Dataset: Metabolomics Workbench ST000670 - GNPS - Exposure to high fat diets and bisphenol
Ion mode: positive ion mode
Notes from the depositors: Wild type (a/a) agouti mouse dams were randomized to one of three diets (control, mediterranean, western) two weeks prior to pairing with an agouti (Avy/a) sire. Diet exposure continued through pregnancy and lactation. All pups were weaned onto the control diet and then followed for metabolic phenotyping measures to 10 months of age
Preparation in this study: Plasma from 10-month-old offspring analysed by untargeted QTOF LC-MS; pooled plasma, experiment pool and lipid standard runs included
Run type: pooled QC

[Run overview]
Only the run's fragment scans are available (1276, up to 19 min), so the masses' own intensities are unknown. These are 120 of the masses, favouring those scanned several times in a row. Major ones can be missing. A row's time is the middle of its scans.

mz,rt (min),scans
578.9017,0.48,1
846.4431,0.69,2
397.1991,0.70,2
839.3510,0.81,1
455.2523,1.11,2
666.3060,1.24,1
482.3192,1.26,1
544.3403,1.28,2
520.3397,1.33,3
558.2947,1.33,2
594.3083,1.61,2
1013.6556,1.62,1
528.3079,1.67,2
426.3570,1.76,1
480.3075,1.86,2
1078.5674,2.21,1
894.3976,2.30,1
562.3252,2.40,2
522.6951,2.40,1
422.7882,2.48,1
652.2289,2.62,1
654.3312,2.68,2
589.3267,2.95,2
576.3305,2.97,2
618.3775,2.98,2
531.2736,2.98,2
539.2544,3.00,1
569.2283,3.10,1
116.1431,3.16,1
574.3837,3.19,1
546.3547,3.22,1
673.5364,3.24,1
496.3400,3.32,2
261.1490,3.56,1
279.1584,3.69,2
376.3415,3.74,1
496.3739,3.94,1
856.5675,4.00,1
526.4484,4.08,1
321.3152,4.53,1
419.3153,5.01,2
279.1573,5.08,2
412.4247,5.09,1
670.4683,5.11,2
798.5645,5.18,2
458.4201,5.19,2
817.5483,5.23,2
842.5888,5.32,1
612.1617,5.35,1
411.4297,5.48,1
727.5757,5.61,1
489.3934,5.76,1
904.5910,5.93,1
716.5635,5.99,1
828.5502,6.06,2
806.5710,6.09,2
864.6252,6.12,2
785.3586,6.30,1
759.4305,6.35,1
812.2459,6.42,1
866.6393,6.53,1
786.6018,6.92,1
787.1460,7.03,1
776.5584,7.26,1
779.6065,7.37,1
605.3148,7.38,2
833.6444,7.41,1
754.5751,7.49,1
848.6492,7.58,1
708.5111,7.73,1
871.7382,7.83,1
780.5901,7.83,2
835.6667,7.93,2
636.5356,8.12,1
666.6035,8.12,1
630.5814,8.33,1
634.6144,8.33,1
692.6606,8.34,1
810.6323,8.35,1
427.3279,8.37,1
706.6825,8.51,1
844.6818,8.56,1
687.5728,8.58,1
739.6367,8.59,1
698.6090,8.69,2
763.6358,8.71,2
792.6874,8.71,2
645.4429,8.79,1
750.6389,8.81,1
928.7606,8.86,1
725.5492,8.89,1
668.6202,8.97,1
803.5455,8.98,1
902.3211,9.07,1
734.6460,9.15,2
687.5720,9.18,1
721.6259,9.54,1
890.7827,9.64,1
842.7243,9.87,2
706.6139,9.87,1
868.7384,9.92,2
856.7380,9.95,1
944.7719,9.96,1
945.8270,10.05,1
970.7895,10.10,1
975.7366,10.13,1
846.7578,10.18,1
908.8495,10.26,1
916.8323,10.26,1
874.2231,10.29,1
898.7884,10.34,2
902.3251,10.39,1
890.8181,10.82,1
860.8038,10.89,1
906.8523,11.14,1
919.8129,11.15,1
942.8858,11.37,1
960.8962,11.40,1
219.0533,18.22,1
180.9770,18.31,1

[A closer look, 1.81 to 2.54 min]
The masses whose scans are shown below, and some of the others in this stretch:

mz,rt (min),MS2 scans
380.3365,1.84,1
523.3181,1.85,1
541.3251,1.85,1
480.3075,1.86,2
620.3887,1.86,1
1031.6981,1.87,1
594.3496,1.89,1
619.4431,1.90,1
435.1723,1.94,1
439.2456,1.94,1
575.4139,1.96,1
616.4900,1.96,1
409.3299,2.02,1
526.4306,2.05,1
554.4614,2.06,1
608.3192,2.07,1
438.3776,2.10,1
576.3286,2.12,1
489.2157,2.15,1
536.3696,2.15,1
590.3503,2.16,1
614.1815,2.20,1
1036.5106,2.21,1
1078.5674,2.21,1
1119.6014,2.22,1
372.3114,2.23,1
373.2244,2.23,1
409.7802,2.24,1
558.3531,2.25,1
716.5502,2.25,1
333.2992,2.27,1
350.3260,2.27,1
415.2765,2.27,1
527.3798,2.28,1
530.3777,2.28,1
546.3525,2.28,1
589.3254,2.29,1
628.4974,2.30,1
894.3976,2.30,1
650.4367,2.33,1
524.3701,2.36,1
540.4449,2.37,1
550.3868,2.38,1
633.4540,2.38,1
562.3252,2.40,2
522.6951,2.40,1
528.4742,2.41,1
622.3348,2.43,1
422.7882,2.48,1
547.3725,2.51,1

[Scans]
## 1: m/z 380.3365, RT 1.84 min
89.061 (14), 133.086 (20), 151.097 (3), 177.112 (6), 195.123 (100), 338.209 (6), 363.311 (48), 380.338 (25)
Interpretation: Likely 3,6,9,12-Tetraoxatetracosan-1-ol, CCCCCCCCCCCCOCCOCCOCCOCCO or a close isomer (C20H42O5, [M+NH4]+). Likely class: Organooxygen compounds.
Peak formulas, by exact mass: m/z 195.123 C8H19O5+ | m/z 363.311 C20H43O5+ | m/z 380.338 C20H46NO5+ precursor

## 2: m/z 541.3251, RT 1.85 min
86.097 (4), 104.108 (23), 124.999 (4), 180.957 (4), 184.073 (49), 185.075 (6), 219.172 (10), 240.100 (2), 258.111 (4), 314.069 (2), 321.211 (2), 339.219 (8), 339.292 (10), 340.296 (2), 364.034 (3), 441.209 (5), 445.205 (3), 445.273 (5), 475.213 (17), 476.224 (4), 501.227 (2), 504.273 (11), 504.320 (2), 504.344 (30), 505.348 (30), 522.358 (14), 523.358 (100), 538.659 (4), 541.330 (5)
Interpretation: Best ion formula, uncertain: C24H50N2O9P+.

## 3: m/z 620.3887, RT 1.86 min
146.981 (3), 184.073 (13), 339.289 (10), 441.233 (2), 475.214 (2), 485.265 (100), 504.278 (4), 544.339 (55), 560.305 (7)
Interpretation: Best ion formula, uncertain: C31H59NO9P+. This scan alone may not settle the call.

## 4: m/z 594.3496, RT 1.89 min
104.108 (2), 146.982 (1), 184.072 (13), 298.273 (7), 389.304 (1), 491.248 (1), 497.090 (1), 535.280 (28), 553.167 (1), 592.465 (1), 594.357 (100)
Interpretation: Likely the lipid LPC 22:4 (C30H54NO7P, [M+Na]+).
Peak formulas, by exact mass: m/z 146.982 C2H5NaO4P+ | m/z 298.273 C18H36NO2+ | m/z 535.280 C27H45NaO7P+ | m/z 594.357 C30H54NNaO7P+ precursor

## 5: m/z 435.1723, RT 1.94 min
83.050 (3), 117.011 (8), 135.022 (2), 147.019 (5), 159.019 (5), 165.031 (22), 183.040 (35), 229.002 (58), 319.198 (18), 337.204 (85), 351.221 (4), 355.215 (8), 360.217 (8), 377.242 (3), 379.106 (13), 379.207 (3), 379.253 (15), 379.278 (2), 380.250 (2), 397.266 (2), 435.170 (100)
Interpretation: Best ion formula, uncertain: C19H33O7P2+. This scan alone may not settle the call.

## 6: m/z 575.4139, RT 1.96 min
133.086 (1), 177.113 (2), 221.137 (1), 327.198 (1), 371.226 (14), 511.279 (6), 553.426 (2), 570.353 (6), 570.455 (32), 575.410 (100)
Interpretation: Composition C29H60NaO9+; not identified further. This ion alone may not settle the call.

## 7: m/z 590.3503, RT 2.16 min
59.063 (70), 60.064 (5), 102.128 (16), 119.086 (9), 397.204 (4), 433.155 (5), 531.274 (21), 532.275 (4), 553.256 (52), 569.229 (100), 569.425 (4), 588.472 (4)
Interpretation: Losses from the precursor: C3H9N to 531.274. By mass alone: 119.086 C9H11+, 102.128 C6H16N+. No confident formula. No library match.

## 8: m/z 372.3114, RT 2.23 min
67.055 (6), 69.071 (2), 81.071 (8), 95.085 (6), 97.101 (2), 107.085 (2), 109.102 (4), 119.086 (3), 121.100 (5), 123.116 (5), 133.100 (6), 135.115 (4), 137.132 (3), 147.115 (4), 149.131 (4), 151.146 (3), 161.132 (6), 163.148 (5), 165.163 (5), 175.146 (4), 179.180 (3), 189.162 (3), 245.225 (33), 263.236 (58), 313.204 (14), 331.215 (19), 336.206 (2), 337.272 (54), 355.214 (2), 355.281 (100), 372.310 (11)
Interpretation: Composition C21H42NO4+; not identified further. Likely class: Fatty Acyls.
Peak formulas, by exact mass: m/z 67.055 C5H7+ | m/z 81.071 C6H9+ | m/z 95.085 C7H11+ | m/z 109.102 C8H13+ | m/z 133.100 C10H13+ | m/z 161.132 C12H17+ | m/z 163.148 C12H19+ | m/z 165.163 C12H21+ | m/z 245.225 C18H29+ | m/z 263.236 C18H31O+ | m/z 337.272 C21H37O3+ | m/z 372.310 C21H42NO4+ precursor

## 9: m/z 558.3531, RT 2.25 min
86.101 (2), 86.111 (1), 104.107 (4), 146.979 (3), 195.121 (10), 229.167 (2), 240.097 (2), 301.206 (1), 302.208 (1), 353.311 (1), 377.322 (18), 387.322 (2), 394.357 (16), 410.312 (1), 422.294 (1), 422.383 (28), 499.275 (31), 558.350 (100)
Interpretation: Composition C27H54NNaO7P+; not identified further. This ion alone may not settle the call.

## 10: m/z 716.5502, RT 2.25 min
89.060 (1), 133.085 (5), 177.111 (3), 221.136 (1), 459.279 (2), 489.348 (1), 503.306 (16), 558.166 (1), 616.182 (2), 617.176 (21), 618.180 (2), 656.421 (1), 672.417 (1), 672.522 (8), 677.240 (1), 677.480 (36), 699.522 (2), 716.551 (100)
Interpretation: Likely formula C36H74O12 ([M+NH4]+, ion C36H78NO12+).

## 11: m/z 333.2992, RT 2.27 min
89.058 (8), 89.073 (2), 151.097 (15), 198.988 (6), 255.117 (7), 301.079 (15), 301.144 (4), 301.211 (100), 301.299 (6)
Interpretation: Composition C19H41O4+; not identified further. This ion alone may not settle the call. Some main peaks are unassigned, so the spectrum may be mixed.

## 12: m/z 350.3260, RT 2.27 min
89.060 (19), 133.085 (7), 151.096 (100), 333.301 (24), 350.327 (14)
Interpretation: [M+NH4]+ of C19H40O4; a weak lead is 2-[2-(2-tridecoxyethoxy)ethoxy]ethanol, CCCCCCCCCCCCCOCCOCCOCCO or something close to it. Likely class: Organooxygen compounds.
Peak formulas, by exact mass: m/z 151.096 C6H15O4+ | m/z 333.301 C19H41O4+ | m/z 350.327 C19H44NO4+ precursor

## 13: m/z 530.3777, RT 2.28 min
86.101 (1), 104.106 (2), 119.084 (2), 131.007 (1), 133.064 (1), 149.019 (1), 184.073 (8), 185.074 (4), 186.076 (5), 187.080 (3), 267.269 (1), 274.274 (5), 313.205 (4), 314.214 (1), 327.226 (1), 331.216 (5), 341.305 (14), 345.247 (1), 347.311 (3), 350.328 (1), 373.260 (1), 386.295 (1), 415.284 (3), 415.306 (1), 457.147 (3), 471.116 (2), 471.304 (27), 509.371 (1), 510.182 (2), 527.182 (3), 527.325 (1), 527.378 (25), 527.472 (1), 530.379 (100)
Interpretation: Losses from the precursor: C3H9N to 471.304. By mass alone: 104.106 C5H14NO+. No confident formula. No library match.

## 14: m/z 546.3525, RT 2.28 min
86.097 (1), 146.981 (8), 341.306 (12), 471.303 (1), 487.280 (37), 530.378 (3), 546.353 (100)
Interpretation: Likely the lipid LPC 18:0 (C26H54NO7P, [M+Na]+).
Peak formulas, by exact mass: m/z 146.981 C2H5NaO4P+ | m/z 341.306 C21H41O3+ | m/z 487.280 C23H45NaO7P+ | m/z 546.353 C26H54NNaO7P+ precursor

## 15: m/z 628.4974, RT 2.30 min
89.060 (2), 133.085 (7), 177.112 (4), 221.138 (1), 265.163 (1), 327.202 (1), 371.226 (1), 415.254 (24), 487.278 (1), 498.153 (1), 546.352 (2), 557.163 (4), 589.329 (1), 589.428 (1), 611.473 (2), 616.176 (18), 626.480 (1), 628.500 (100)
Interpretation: [M+NH4]+ of C32H66O10; a weak lead is CCCCCCCCCCCCCCOCCOCCOCCOCCOCCOCCOCCOCCOCCO or something close to it. Likely class: Organooxygen compounds.
Peak formulas, by exact mass: m/z 89.060 C4H9O2+ | m/z 133.085 C6H13O3+ | m/z 177.112 C8H17O4+ | m/z 221.138 C10H21O5+ | m/z 371.226 C16H35O9+ | m/z 415.254 C18H39O10+ | m/z 611.473 C32H67O10+ | m/z 628.500 C32H70NO10+ precursor
Structure candidates for C32H66O10 [M+NH4]+, most likely first: CCCCCCCCCCCCCCOCCOCCOCCOCCOCCOCCOCCOCCOCCO, p=40% | CCCCCCCCCCCCC(C)OCCOCCOCCOCCOCCOCCOCCOCCOCCO (in silico), p=4% | other, p=56%

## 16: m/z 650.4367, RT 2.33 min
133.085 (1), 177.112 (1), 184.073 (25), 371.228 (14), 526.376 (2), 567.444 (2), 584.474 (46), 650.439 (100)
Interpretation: Composition C33H65NO9P+; not identified further.

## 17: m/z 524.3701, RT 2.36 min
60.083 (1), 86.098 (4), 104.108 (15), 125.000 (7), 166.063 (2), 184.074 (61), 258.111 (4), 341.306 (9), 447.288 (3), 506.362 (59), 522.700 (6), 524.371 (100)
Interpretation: Comes out with scan 14, and the two masses fit one molecule, C26H54NO7P, as [M+Na]+ there and [M+H]+ here. Level 3: LPC 18:0 | C26H54NO7P | [M+H]+.
Peak formulas, by exact mass: m/z 104.108 C5H14NO+ | m/z 125.000 C2H6O4P+ | m/z 184.074 C5H15NO4P+ | m/z 341.306 C21H41O3+ | m/z 447.288 C23H44O6P+ | m/z 506.362 C26H53NO6P+ | m/z 524.371 C26H55NO7P+ precursor

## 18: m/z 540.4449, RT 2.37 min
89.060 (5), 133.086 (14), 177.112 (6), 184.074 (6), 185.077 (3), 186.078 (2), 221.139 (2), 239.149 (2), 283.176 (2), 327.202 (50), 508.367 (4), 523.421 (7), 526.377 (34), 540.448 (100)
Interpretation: Likely formula C28H58O8 ([M+NH4]+, ion C28H62NO8+).
Peak formulas, by exact mass: m/z 283.176 C12H27O7+ | m/z 327.202 C14H31O8+ | m/z 523.421 C28H59O8+ | m/z 540.448 C28H62NO8+ precursor
Structure candidates for C28H58O8 [M+NH4]+, most likely first: CCCCCCCCCCCCCCOCCOCCOCCOCCOCCOCCOCCO, p=26% | CCCCCCCCCCCCC(C)OCCOCCOCCOCCOCCOCCOCCO (in silico), p=6% | other, p=68%

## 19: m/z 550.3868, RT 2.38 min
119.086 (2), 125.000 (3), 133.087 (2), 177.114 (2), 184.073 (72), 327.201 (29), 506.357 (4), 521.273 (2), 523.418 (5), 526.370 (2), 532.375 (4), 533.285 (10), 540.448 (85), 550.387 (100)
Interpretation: Composition C28H57NO7P+; not identified further.

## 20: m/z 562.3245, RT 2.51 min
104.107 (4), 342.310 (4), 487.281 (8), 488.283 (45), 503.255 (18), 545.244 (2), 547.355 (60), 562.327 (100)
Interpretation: Best ion formula, uncertain: C26H54KNO7P+.

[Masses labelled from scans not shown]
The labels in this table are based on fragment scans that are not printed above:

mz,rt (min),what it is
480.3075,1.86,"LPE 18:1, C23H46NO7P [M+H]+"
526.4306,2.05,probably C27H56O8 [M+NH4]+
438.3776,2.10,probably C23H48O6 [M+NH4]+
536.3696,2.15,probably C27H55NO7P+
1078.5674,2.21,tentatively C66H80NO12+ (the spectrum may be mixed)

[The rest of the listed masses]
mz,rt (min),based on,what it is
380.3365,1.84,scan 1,"likely 3,6,9,12-Tetraoxatetracosan-1-ol or an isomer, C20H42O5 [M+NH4]+, usually a lab contaminant"
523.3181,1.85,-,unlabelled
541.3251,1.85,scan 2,tentatively C24H50N2O9P+
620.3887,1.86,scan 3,tentatively C31H59NO9P+
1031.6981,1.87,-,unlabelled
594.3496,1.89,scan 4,"likely LPC 22:4, C30H54NO7P [M+Na]+"
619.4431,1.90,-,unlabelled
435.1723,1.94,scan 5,tentatively C19H33O7P2+
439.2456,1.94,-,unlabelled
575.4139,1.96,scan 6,probably C29H60NaO9+
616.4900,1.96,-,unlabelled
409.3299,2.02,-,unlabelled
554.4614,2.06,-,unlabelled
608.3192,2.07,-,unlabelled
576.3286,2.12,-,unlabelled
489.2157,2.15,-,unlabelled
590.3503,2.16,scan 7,unlabelled
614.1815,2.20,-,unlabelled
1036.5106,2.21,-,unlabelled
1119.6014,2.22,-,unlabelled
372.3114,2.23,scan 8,C21H42NO4+
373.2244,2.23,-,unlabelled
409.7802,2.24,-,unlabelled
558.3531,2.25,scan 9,probably C27H54NNaO7P+
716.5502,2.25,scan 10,probably C36H74O12 [M+NH4]+
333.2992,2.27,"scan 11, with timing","probably [M+H]+ of the molecule that gives 350.3260 (tentatively 2-[2-(2-tridecoxyethoxy)ethoxy]ethanol or an isomer), usually a lab contaminant"
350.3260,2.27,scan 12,"tentatively 2-[2-(2-tridecoxyethoxy)ethoxy]ethanol or an isomer, C19H40O4 [M+NH4]+, usually a lab contaminant"
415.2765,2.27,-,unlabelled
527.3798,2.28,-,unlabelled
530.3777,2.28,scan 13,unlabelled
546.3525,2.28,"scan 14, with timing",probably [M+Na]+ of the molecule that gives 524.3701 (LPC 18:0)
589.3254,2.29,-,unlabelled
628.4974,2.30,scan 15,"tentatively CCCCCCCCCCCCCCOCCOCCOCCOCCOCCOCCOCCOCCOCCO or an isomer, C32H66O10 [M+NH4]+, usually a lab contaminant"
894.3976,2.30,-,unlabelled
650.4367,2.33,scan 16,probably C33H65NO9P+
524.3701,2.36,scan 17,"LPC 18:0, C26H54NO7P [M+H]+"
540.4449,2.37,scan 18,"probably C28H58O8 [M+NH4]+, in a PEG-type series, so probably a contaminant"
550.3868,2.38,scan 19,probably C28H57NO7P+
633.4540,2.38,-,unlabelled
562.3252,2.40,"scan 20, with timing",probably [M+K]+ of the molecule that gives 524.3701 (LPC 18:0)
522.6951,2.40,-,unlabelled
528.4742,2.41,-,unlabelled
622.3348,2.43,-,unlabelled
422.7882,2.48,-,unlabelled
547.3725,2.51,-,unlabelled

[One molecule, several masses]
- At 2.27 min, 2 masses probably come from one molecule, tentatively 2-[2-(2-tridecoxyethoxy)ethoxy]ethanol or an isomer (C19H40O4), usually a lab contaminant: 350.3260 [M+NH4]+ and 333.2992 [M+H]+.
- At 2.36 min, 3 masses probably come from one molecule, LPC 18:0 (C26H54NO7P): 524.3701 [M+H]+, 546.3525 [M+Na]+ and 562.3252 [M+K]+.